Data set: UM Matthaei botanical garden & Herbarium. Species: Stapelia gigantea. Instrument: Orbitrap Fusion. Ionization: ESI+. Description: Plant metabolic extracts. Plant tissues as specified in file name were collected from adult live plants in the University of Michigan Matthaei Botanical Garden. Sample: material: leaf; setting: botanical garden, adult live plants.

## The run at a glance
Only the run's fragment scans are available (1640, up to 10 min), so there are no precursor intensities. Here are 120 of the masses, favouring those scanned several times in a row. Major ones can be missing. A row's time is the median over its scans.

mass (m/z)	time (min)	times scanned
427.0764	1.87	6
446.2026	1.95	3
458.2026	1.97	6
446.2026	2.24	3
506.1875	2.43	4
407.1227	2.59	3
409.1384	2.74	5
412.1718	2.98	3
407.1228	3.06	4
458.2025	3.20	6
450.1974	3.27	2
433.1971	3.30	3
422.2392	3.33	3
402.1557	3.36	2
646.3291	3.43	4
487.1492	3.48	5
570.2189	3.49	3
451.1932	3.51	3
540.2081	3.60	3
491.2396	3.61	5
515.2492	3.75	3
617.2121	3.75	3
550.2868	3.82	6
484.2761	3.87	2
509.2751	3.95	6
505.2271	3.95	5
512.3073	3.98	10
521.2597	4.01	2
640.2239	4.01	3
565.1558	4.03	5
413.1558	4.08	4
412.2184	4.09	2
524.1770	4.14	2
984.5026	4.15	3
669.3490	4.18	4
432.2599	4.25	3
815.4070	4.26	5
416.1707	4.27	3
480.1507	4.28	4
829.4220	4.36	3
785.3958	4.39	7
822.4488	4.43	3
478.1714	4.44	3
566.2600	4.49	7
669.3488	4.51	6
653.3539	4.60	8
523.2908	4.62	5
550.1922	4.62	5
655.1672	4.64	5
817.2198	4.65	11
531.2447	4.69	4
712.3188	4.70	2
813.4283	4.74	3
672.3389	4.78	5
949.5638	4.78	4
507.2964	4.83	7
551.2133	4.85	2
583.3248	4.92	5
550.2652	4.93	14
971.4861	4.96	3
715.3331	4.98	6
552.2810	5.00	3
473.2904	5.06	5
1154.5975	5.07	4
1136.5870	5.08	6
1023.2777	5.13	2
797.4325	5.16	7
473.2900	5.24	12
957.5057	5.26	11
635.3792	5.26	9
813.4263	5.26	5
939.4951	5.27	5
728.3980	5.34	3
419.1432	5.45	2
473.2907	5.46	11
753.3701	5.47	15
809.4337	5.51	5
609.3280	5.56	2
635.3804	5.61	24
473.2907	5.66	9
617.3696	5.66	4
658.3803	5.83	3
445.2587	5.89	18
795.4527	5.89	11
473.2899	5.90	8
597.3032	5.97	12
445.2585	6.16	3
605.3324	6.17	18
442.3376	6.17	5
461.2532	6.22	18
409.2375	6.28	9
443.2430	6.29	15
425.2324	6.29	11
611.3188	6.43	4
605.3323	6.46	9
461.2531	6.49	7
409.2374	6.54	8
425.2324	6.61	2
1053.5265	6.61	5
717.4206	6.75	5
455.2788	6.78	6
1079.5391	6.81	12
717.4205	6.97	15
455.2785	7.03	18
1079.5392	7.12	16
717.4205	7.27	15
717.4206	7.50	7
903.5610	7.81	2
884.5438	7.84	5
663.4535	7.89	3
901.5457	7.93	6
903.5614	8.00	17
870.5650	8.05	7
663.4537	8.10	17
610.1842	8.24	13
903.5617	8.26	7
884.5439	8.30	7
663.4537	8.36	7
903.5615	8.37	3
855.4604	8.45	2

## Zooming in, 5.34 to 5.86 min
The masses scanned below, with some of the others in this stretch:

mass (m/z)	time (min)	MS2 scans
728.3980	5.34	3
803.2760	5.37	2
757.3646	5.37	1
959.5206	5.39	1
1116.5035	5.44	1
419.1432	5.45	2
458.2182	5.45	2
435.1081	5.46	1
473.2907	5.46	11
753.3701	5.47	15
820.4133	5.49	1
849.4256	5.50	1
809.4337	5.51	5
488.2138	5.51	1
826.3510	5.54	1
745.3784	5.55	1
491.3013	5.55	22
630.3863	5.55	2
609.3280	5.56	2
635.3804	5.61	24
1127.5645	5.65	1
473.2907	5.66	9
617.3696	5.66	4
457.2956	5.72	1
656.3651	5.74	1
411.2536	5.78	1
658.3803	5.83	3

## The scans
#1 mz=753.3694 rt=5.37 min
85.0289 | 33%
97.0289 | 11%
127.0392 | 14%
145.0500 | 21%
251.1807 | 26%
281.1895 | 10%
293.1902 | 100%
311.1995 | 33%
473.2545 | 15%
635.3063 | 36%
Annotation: Best ion formula, uncertain: C38H57O15+. Estimated probability 0.68.
Peak assignments: 85.0289 C4H5O2+; 97.0289 C5H5O2+; 127.0392 C6H7O3+; 145.0500 C6H9O4+; 251.1807 C19H23+; 281.1895 C20H25O+; 293.1902 C21H25O+; 311.1995 C21H27O2+; 473.2545 C27H37O7+; 635.3063 C33H47O12+

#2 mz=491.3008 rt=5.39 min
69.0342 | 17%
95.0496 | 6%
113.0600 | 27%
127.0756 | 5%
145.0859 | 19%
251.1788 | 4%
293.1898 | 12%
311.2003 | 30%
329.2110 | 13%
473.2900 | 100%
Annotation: Likely formula C28H42O7 ([M+H]+, ion C28H43O7+). Estimated probability 0.91. Likely class: Steroids and steroid derivatives.
Peak assignments: 69.0342 C4H5O+; 95.0496 C6H7O+; 113.0600 C6H9O2+; 127.0756 C7H11O2+; 145.0859 C7H13O3+; 251.1788 C19H23+; 311.2003 C21H27O2+; 329.2110 C21H29O3+; 473.2900 C28H41O6+ (loss of H2O)
Ranked candidates: COC1CC(OC2CCC3(C)C(=CCC4C3C(=O)C3OC(C)C5CCC4(O)C35C)C2)OC(C)C1O as [M+H]+ 0.10; COC1CC(OC2CCC3(C)C(=CCC4C3CC(O)C3(C)C(O)(C(C)=O)CCC43O)C2)OC(C)C1O as [M+H-H2O]+ 0.08; COC1CC(OC2CCC3(C)C(=CCC4C3CCC3(C)C5C6COC43OC5CO6)C2)OC(C)C1O as [M+H]+ 0.06; other 0.76

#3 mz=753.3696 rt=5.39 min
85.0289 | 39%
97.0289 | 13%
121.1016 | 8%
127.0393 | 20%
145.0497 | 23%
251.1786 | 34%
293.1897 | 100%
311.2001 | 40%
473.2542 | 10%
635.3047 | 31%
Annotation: Best ion formula, uncertain: C38H57O15+. Estimated probability 0.68.
Peak assignments: 85.0289 C4H5O2+; 97.0289 C5H5O2+; 121.1016 C9H13+; 127.0393 C6H7O3+; 145.0497 C6H9O4+; 251.1786 C19H23+; 293.1897 C21H25O+; 311.2001 C21H27O2+; 473.2542 C27H37O7+; 635.3047 C33H47O12+

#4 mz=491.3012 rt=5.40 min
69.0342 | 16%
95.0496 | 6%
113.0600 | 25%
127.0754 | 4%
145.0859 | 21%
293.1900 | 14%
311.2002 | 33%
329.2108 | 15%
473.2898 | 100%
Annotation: Likely formula C28H42O7 ([M+H]+, ion C28H43O7+). Estimated probability 0.91. Likely class: Steroids and steroid derivatives.
Peak assignments: 69.0342 C4H5O+; 95.0496 C6H7O+; 113.0600 C6H9O2+; 127.0754 C7H11O2+; 145.0859 C7H13O3+; 311.2002 C21H27O2+; 329.2108 C21H29O3+; 473.2898 C28H41O6+ (loss of H2O)
Ranked candidates: COC1CC(OC2CCC3(C)C(=CCC4C3C(=O)C3OC(C)C5CCC4(O)C35C)C2)OC(C)C1O as [M+H]+ 0.10; COC1CC(OC2CCC3(C)C(=CCC4C3CC(O)C3(C)C(O)(C(C)=O)CCC43O)C2)OC(C)C1O as [M+H-H2O]+ 0.08; COC1CC(OC2CCC3(C)C(=CCC4C3CCC3(C)C5C6COC43OC5CO6)C2)OC(C)C1O as [M+H]+ 0.06; other 0.76

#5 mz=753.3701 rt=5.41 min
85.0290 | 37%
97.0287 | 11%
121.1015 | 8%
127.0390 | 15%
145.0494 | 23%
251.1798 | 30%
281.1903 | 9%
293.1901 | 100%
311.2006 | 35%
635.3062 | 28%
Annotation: Best ion formula, uncertain: C38H57O15+. Estimated probability 0.68.
Peak assignments: 85.0290 C4H5O2+; 97.0287 C5H5O2+; 121.1015 C9H13+; 127.0390 C6H7O3+; 145.0494 C6H9O4+; 251.1798 C19H23+; 281.1903 C20H25O+; 293.1901 C21H25O+; 311.2006 C21H27O2+; 635.3062 C33H47O12+

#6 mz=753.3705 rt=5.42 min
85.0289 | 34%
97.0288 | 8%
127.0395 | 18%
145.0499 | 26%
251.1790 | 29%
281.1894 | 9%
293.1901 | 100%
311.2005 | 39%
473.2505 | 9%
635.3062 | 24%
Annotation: Best ion formula, uncertain: C38H57O15+. Estimated probability 0.68.
Peak assignments: 85.0289 C4H5O2+; 97.0288 C5H5O2+; 127.0395 C6H7O3+; 145.0499 C6H9O4+; 251.1790 C19H23+; 281.1894 C20H25O+; 293.1901 C21H25O+; 311.2005 C21H27O2+; 635.3062 C33H47O12+

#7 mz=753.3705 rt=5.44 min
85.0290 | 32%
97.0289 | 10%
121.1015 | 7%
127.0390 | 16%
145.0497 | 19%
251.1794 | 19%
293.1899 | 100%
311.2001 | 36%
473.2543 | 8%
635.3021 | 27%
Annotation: Best ion formula, uncertain: C38H57O15+. Estimated probability 0.68.
Peak assignments: 85.0290 C4H5O2+; 97.0289 C5H5O2+; 121.1015 C9H13+; 127.0390 C6H7O3+; 145.0497 C6H9O4+; 251.1794 C19H23+; 293.1899 C21H25O+; 311.2001 C21H27O2+; 473.2543 C27H37O7+

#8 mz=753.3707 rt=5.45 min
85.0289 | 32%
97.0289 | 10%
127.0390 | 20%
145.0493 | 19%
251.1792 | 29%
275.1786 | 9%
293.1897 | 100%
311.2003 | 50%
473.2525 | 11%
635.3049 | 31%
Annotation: Best ion formula, uncertain: C38H57O15+. Estimated probability 0.68.
Peak assignments: 85.0289 C4H5O2+; 97.0289 C5H5O2+; 127.0390 C6H7O3+; 145.0493 C6H9O4+; 251.1792 C19H23+; 275.1786 C21H23+; 293.1897 C21H25O+; 311.2003 C21H27O2+; 473.2525 C27H37O7+; 635.3049 C33H47O12+

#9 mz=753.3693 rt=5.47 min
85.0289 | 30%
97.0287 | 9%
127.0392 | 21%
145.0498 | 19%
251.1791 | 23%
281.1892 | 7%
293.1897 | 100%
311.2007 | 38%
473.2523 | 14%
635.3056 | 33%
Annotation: Best ion formula, uncertain: C38H57O15+. Estimated probability 0.68.
Peak assignments: 85.0289 C4H5O2+; 97.0287 C5H5O2+; 127.0392 C6H7O3+; 145.0498 C6H9O4+; 251.1791 C19H23+; 281.1892 C20H25O+; 293.1897 C21H25O+; 311.2007 C21H27O2+; 473.2523 C27H37O7+; 635.3056 C33H47O12+

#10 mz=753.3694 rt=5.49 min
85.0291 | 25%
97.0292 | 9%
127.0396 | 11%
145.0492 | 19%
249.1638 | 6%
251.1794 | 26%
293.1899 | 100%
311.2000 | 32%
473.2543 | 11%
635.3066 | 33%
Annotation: Best ion formula, uncertain: C38H57O15+. Estimated probability 0.68.
Peak assignments: 85.0291 C4H5O2+; 97.0292 C5H5O2+; 127.0396 C6H7O3+; 145.0492 C6H9O4+; 249.1638 C19H21+; 251.1794 C19H23+; 293.1899 C21H25O+; 311.2000 C21H27O2+; 473.2543 C27H37O7+; 635.3066 C33H47O12+

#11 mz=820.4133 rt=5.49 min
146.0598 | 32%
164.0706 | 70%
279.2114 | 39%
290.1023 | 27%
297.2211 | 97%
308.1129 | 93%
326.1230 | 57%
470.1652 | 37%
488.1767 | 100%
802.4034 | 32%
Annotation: Neutral losses: H2O to 802.4034. Formula: undetermined. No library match.

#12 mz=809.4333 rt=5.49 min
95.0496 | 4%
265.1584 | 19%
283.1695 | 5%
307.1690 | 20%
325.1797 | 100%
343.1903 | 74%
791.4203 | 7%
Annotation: Likely formula C42H64O15 ([M+H]+, ion C42H65O15+). Estimated probability 0.74. Likely class: Steroids and steroid derivatives.
Peak assignments: 95.0496 C6H7O+; 265.1584 C19H21O+; 283.1695 C19H23O2+; 307.1690 C21H23O2+; 325.1797 C21H25O3+; 343.1903 C21H27O4+; 791.4203 C42H63O14+ (loss of H2O)

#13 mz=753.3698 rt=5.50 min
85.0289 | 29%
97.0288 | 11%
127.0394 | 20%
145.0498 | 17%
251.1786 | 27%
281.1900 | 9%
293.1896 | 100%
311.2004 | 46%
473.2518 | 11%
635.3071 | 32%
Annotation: Best ion formula, uncertain: C38H57O15+. Estimated probability 0.68.
Peak assignments: 85.0289 C4H5O2+; 97.0288 C5H5O2+; 127.0394 C6H7O3+; 145.0498 C6H9O4+; 251.1786 C19H23+; 281.1900 C20H25O+; 293.1896 C21H25O+; 311.2004 C21H27O2+; 473.2518 C27H37O7+; 635.3071 C33H47O12+

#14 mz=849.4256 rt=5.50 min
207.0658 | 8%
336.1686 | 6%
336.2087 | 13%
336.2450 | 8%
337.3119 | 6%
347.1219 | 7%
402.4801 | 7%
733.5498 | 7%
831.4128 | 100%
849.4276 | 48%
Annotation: [M+Na]+ of C42H66O16; a weak lead is 3-Glu-28-Glu Medicagenic acid (NMR), CC1(C)CCC2(C(=O)OC3OC(CO)C(O)C(O)C3O)CCC3(C)C(=CCC4C5(C)CC(O)C(OC6OC(CO)C(O)C(O)C6O)C(C)(C(=O)O)C5CCC43C)C2C1 or something close to it. Another ion of the same compound would help confirm this. Estimated probability 0.66.
Peak assignments: 207.0658 C11H11O4+; 336.2087 C23H28O2+•; 337.3119 C22H41O2+; 831.4128 C42H64NaO15+ (loss of H2O); 849.4276 C42H66NaO16+ (precursor)

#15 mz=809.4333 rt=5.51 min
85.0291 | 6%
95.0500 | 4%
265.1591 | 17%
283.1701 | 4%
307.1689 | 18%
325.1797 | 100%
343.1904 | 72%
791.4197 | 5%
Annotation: Likely formula C42H64O15 ([M+H]+, ion C42H65O15+). Estimated probability 0.74. Likely class: Steroids and steroid derivatives.
Peak assignments: 85.0291 C4H5O2+; 95.0500 C6H7O+; 265.1591 C19H21O+; 283.1701 C19H23O2+; 307.1689 C21H23O2+; 325.1797 C21H25O3+; 343.1904 C21H27O4+; 791.4197 C42H63O14+ (loss of H2O)

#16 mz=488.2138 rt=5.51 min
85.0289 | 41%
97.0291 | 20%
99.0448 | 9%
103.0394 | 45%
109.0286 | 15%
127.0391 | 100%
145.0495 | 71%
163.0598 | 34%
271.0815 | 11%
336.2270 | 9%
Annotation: Likely formula C22H30O11 ([M+NH4]+, ion C22H34NO11+). Estimated probability 0.99. Likely class: Saccharolipids.
Peak assignments: 85.0289 C4H5O2+; 97.0291 C5H5O2+; 99.0448 C5H7O2+; 103.0394 C4H7O3+; 109.0286 C6H5O2+; 127.0391 C6H7O3+; 145.0495 C6H9O4+; 163.0598 C6H11O5+; 271.0815 C12H15O7+
Ranked candidates for C22H30O11 [M+NH4]+: C=CCc1ccc(OC2OC(COC(=O)CC(C)(O)CC(=O)O)C(O)C(O)C2O)c(OC)c1 (in silico) 0.15; other 0.85

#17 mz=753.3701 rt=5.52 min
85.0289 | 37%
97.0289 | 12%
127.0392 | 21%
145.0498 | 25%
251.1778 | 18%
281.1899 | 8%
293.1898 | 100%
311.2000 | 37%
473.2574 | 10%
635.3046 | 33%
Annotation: Best ion formula, uncertain: C38H57O15+. Estimated probability 0.68.
Peak assignments: 85.0289 C4H5O2+; 97.0289 C5H5O2+; 127.0392 C6H7O3+; 145.0498 C6H9O4+; 281.1899 C20H25O+; 293.1898 C21H25O+; 311.2000 C21H27O2+; 473.2574 C20H41O12+; 635.3046 C33H47O12+

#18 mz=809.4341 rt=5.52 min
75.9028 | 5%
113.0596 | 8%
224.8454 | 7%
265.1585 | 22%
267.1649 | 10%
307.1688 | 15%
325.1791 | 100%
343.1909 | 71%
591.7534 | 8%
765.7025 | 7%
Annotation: Likely formula C42H64O15 ([M+H]+, ion C42H65O15+). Estimated probability 0.71. Likely class: Steroids and steroid derivatives.
Peak assignments: 113.0596 C6H9O2+; 265.1585 C19H21O+; 307.1688 C21H23O2+; 325.1791 C21H25O3+; 343.1909 C21H27O4+

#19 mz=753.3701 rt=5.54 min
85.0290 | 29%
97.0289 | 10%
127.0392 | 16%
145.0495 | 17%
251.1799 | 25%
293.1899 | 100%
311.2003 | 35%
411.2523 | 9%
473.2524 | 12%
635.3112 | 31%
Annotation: Best ion formula, uncertain: C38H57O15+. Estimated probability 0.68.
Peak assignments: 85.0290 C4H5O2+; 97.0289 C5H5O2+; 127.0392 C6H7O3+; 145.0495 C6H9O4+; 251.1799 C19H23+; 293.1899 C21H25O+; 311.2003 C21H27O2+; 411.2523 C26H35O4+; 473.2524 C27H37O7+

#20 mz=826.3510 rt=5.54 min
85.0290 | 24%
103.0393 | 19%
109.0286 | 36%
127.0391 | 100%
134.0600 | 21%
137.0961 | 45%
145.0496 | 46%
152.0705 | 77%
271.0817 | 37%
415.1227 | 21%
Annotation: By mass alone: 127.0391 C6H7O3+, 109.0286 C6H5O2+, 103.0393 C4H7O3+, 85.0290 C4H5O2+. Formula: undetermined. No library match.

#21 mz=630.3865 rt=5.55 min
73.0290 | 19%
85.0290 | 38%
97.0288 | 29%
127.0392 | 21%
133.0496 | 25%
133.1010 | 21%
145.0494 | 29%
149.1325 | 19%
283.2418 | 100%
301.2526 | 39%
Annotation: Likely formula C32H52O11 ([M+NH4]+, ion C32H56NO11+). Estimated probability 0.99. Likely class: Steroids and steroid derivatives.
Peak assignments: 73.0290 C3H5O2+; 85.0290 C4H5O2+; 97.0288 C5H5O2+; 127.0392 C6H7O3+; 133.0496 C5H9O4+; 133.1010 C10H13+; 145.0494 C6H9O4+; 149.1325 C11H17+; 283.2418 C21H31+; 301.2526 C21H33O+

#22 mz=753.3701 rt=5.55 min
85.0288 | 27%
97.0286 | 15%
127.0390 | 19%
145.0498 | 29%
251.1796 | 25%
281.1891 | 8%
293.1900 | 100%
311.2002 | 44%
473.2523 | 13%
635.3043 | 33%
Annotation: Best ion formula, uncertain: C38H57O15+. Estimated probability 0.68.
Peak assignments: 85.0288 C4H5O2+; 97.0286 C5H5O2+; 127.0390 C6H7O3+; 145.0498 C6H9O4+; 251.1796 C19H23+; 281.1891 C20H25O+; 293.1900 C21H25O+; 311.2002 C21H27O2+; 473.2523 C27H37O7+; 635.3043 C33H47O12+

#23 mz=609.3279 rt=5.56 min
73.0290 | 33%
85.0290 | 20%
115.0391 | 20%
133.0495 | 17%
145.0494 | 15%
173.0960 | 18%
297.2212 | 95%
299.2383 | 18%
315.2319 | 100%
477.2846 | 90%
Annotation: Likely formula C32H48O11 ([M+H]+, ion C32H49O11+). Estimated probability 0.98. Likely class: Steroids and steroid derivatives.
Peak assignments: 73.0290 C3H5O2+; 85.0290 C4H5O2+; 115.0391 C5H7O3+; 133.0495 C5H9O4+; 145.0494 C6H9O4+; 173.0960 C12H13O+; 297.2212 C21H29O+; 299.2383 C21H31O+; 315.2319 C21H31O2+; 477.2846 C27H41O7+

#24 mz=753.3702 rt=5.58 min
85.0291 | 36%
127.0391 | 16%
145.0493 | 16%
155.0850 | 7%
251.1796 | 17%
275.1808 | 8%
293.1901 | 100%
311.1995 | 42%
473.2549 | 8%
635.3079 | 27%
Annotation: Best ion formula, uncertain: C38H57O15+. Estimated probability 0.68.
Peak assignments: 85.0291 C4H5O2+; 127.0391 C6H7O3+; 145.0493 C6H9O4+; 155.0850 C12H11+; 251.1796 C19H23+; 275.1808 C21H23+; 293.1901 C21H25O+; 311.1995 C21H27O2+; 473.2549 C27H37O7+; 635.3079 C33H47O12+

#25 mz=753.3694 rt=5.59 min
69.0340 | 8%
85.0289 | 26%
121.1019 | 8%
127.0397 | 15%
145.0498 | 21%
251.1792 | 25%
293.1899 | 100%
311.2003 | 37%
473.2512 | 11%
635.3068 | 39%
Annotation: Best ion formula, uncertain: C38H57O15+. Estimated probability 0.68.
Peak assignments: 69.0340 C4H5O+; 85.0289 C4H5O2+; 121.1019 C9H13+; 127.0397 C6H7O3+; 145.0498 C6H9O4+; 251.1792 C19H23+; 293.1899 C21H25O+; 311.2003 C21H27O2+; 635.3068 C33H47O12+

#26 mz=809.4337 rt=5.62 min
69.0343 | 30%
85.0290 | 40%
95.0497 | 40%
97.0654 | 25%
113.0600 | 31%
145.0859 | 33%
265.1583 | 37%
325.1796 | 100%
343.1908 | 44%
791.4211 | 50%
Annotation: Likely formula C42H64O15 ([M+H]+, ion C42H65O15+). Estimated probability 0.72. Likely class: Steroids and steroid derivatives.
Peak assignments: 69.0343 C4H5O+; 85.0290 C4H5O2+; 95.0497 C6H7O+; 97.0654 C6H9O+; 113.0600 C6H9O2+; 145.0859 C7H13O3+; 265.1583 C19H21O+; 325.1796 C21H25O3+; 343.1908 C21H27O4+; 791.4211 C42H63O14+ (loss of H2O)

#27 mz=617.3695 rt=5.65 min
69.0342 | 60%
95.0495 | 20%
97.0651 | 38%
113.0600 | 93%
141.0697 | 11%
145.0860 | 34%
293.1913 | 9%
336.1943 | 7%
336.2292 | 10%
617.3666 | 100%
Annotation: Ion formula C35H53O9+; adduct and structure open. Estimated probability 0.97. Likely class: Steroids and steroid derivatives.
Peak assignments: 69.0342 C4H5O+; 95.0495 C6H7O+; 97.0651 C6H9O+; 113.0600 C6H9O2+; 141.0697 C11H9+; 145.0860 C7H13O3+; 293.1913 C21H25O+; 336.2292 C20H32O4+•; 617.3666 C35H53O9+ (precursor)

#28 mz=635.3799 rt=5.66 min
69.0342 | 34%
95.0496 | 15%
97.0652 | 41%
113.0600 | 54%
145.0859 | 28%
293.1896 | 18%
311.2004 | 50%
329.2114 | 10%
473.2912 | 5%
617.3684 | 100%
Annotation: Likely formula C35H54O10 ([M+H]+, ion C35H55O10+). Estimated probability 0.92. Likely class: Steroids and steroid derivatives.
Peak assignments: 69.0342 C4H5O+; 95.0496 C6H7O+; 97.0652 C6H9O+; 113.0600 C6H9O2+; 145.0859 C7H13O3+; 293.1896 C21H25O+; 311.2004 C21H27O2+; 329.2114 C21H29O3+; 473.2912 C28H41O6+; 617.3684 C35H53O9+ (loss of H2O)
Ranked candidates for C35H54O10 [M+H]+: COC1CC(OC2CCC3(C)C(=CCC4C3C(OC(C)=O)C(OC(=O)CC(C)C)C3(C)C(C(C)=O)CCC43O)C2)OC(C)C1O 0.08; COC1CC(OC2C(C)OC(OC3CCC4(C)C(=CCC5C4CCC46C(=O)OC(C)C4CCC56O)C3)CC2OC)OC(C)C1O 0.05; other 0.87

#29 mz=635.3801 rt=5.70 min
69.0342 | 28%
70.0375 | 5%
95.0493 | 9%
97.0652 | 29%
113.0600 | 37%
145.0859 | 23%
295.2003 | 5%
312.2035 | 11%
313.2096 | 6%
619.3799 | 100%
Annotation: Likely formula C35H54O10 ([M+H]+, ion C35H55O10+). Estimated probability 0.85. Likely class: Steroids and steroid derivatives. A better scan would help confirm this.
Peak assignments: 69.0342 C4H5O+; 95.0493 C6H7O+; 97.0652 C6H9O+; 113.0600 C6H9O2+; 145.0859 C7H13O3+
Ranked candidates for C35H54O10 [M+H]+: COC1CC(OC2CCC3(C)C(=CCC4C3C(OC(C)=O)C(OC(=O)CC(C)C)C3(C)C(C(C)=O)CCC43O)C2)OC(C)C1O 0.07; COC1CC(OC2C(C)OC(OC3CCC4(C)C(=CCC5C4CCC46C(=O)OC(C)C4CCC56O)C3)CC2OC)OC(C)C1O 0.04; other 0.89

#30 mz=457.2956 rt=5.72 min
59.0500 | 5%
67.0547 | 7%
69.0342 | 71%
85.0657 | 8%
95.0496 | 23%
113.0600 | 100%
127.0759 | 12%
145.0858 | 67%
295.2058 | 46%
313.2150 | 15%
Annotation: Ion formula C28H41O5+; adduct and structure open. Estimated probability 0.92. Likely class: Steroids and steroid derivatives.
Peak assignments: 59.0500 C3H7O+; 67.0547 C5H7+; 69.0342 C4H5O+; 85.0657 C5H9O+; 95.0496 C6H7O+; 113.0600 C6H9O2+; 127.0759 C7H11O2+; 145.0858 C7H13O3+; 295.2058 C21H27O+; 313.2150 C21H29O2+

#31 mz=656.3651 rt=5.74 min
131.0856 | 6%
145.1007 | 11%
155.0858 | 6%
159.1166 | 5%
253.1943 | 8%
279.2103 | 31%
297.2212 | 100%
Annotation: Best ion formula, uncertain: C33H54NO12+. Estimated probability 0.79.
Peak assignments: 131.0856 C10H11+; 145.1007 C11H13+; 155.0858 C12H11+; 159.1166 C12H15+; 253.1943 C19H25+; 279.2103 C21H27+; 297.2212 C21H29O+

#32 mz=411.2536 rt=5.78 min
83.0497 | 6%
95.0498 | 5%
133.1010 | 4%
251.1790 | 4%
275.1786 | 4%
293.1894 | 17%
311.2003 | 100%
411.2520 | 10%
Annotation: Best ion formula, uncertain: C26H35O4+. Estimated probability 0.58.
Peak assignments: 83.0497 C5H7O+; 95.0498 C6H7O+; 133.1010 C10H13+; 251.1790 C19H23+; 275.1786 C21H23+; 293.1894 C21H25O+; 311.2003 C21H27O2+; 411.2520 C26H35O4+ (precursor)

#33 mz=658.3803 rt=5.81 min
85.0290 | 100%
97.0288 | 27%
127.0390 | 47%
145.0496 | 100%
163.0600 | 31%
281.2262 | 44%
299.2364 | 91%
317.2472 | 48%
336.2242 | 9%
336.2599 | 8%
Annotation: [M+NH4]+ of C33H52O12; a weak lead is CC(=O)C1CCC2C3CC=C4CC(OC5OC(CO)C(O)C(O)C5OC5OC(CO)C(O)C(O)C5O)CCC4(C)C3CCC12C or something close to it. Estimated probability 0.51. Likely class: Steroids and steroid derivatives.
Peak assignments: 85.0290 C4H5O2+; 97.0288 C5H5O2+; 127.0390 C6H7O3+; 145.0496 C6H9O4+; 163.0600 C6H11O5+; 281.2262 C21H29+; 299.2364 C21H31O+; 317.2472 C21H33O2+
Ranked candidates for C33H52O12 [M+NH4]+: CC(=O)C1CCC2C3CC=C4CC(OC5OC(CO)C(O)C(O)C5OC5OC(CO)C(O)C(O)C5O)CCC4(C)C3CCC12C 0.10; CC(=O)C1CCC2C3CC=C4CC(OC5OC(COC6OC(CO)C(O)C(O)C6O)C(O)C(O)C5O)CCC4(C)C3CCC12C 0.07; CC(=O)C1CCC2C3CC=C4CC(OC5OC(CO)C(OC6OC(CO)C(O)C(O)C6O)C(O)C5O)CCC4(C)C3CCC12C (in silico) 0.03; other 0.80

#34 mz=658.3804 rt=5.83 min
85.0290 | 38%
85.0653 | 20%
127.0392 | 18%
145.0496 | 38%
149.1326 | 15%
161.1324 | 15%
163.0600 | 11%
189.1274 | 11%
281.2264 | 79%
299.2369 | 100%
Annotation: [M+NH4]+ of C33H52O12; a weak lead is CC(=O)C1CCC2C3CC=C4CC(OC5OC(CO)C(O)C(O)C5OC5OC(CO)C(O)C(O)C5O)CCC4(C)C3CCC12C or something close to it. Estimated probability 0.51. Likely class: Steroids and steroid derivatives.
Peak assignments: 85.0290 C4H5O2+; 85.0653 C5H9O+; 127.0392 C6H7O3+; 145.0496 C6H9O4+; 149.1326 C11H17+; 161.1324 C12H17+; 163.0600 C6H11O5+; 189.1274 C13H17O+; 281.2264 C21H29+; 299.2369 C21H31O+
Ranked candidates for C33H52O12 [M+NH4]+: CC(=O)C1CCC2C3CC=C4CC(OC5OC(CO)C(O)C(O)C5OC5OC(CO)C(O)C(O)C5O)CCC4(C)C3CCC12C 0.10; CC(=O)C1CCC2C3CC=C4CC(OC5OC(COC6OC(CO)C(O)C(O)C6O)C(O)C(O)C5O)CCC4(C)C3CCC12C 0.07; CC(=O)C1CCC2C3CC=C4CC(OC5OC(CO)C(OC6OC(CO)C(O)C(O)C6O)C(O)C5O)CCC4(C)C3CCC12C (in silico) 0.03; other 0.80

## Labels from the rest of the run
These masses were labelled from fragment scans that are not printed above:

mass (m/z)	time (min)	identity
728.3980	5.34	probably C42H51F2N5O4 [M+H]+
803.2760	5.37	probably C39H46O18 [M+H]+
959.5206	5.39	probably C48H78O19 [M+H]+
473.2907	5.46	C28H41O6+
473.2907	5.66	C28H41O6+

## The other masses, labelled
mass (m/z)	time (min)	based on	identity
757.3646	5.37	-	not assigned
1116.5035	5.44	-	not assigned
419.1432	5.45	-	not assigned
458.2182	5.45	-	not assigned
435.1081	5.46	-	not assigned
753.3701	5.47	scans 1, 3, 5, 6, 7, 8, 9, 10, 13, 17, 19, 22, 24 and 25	tentatively C38H57O15+
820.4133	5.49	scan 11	not assigned
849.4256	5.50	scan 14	tentatively 3-Glu-28-Glu Medicagenic acid (NMR) or an isomer, C42H66O16 [M+Na]+
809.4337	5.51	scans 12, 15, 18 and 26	probably C42H64O15 [M+H]+
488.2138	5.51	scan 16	probably C22H30O11 [M+NH4]+
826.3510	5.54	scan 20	not assigned
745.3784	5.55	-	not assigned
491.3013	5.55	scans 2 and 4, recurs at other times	probably C28H42O7 [M+H]+ (perhaps background, or a peak's tail)
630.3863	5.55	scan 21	probably C32H52O11 [M+NH4]+
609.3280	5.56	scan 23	probably C32H48O11 [M+H]+
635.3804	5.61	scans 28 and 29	probably C35H54O10 [M+H]+
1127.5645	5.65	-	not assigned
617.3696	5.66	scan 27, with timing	probably [M+H-H2O]+ of the molecule that gives 635.3804 (C35H54O10)
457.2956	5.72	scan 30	C28H41O5+
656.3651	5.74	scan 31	tentatively C33H54NO12+
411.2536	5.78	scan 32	tentatively C26H35O4+
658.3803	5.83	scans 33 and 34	tentatively CC(=O)C1CCC2C3CC=C4CC(OC5OC(CO)C(O)C(O)C5OC5OC(CO)C(O)C(O)C5O)CCC4(C)C3CCC12C or an isomer, C33H52O12 [M+NH4]+

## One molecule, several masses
- At 5.61 min, 2 masses probably come from one molecule, C35H54O10: 635.3804 [M+H]+ and 617.3696 [M+H-H2O]+.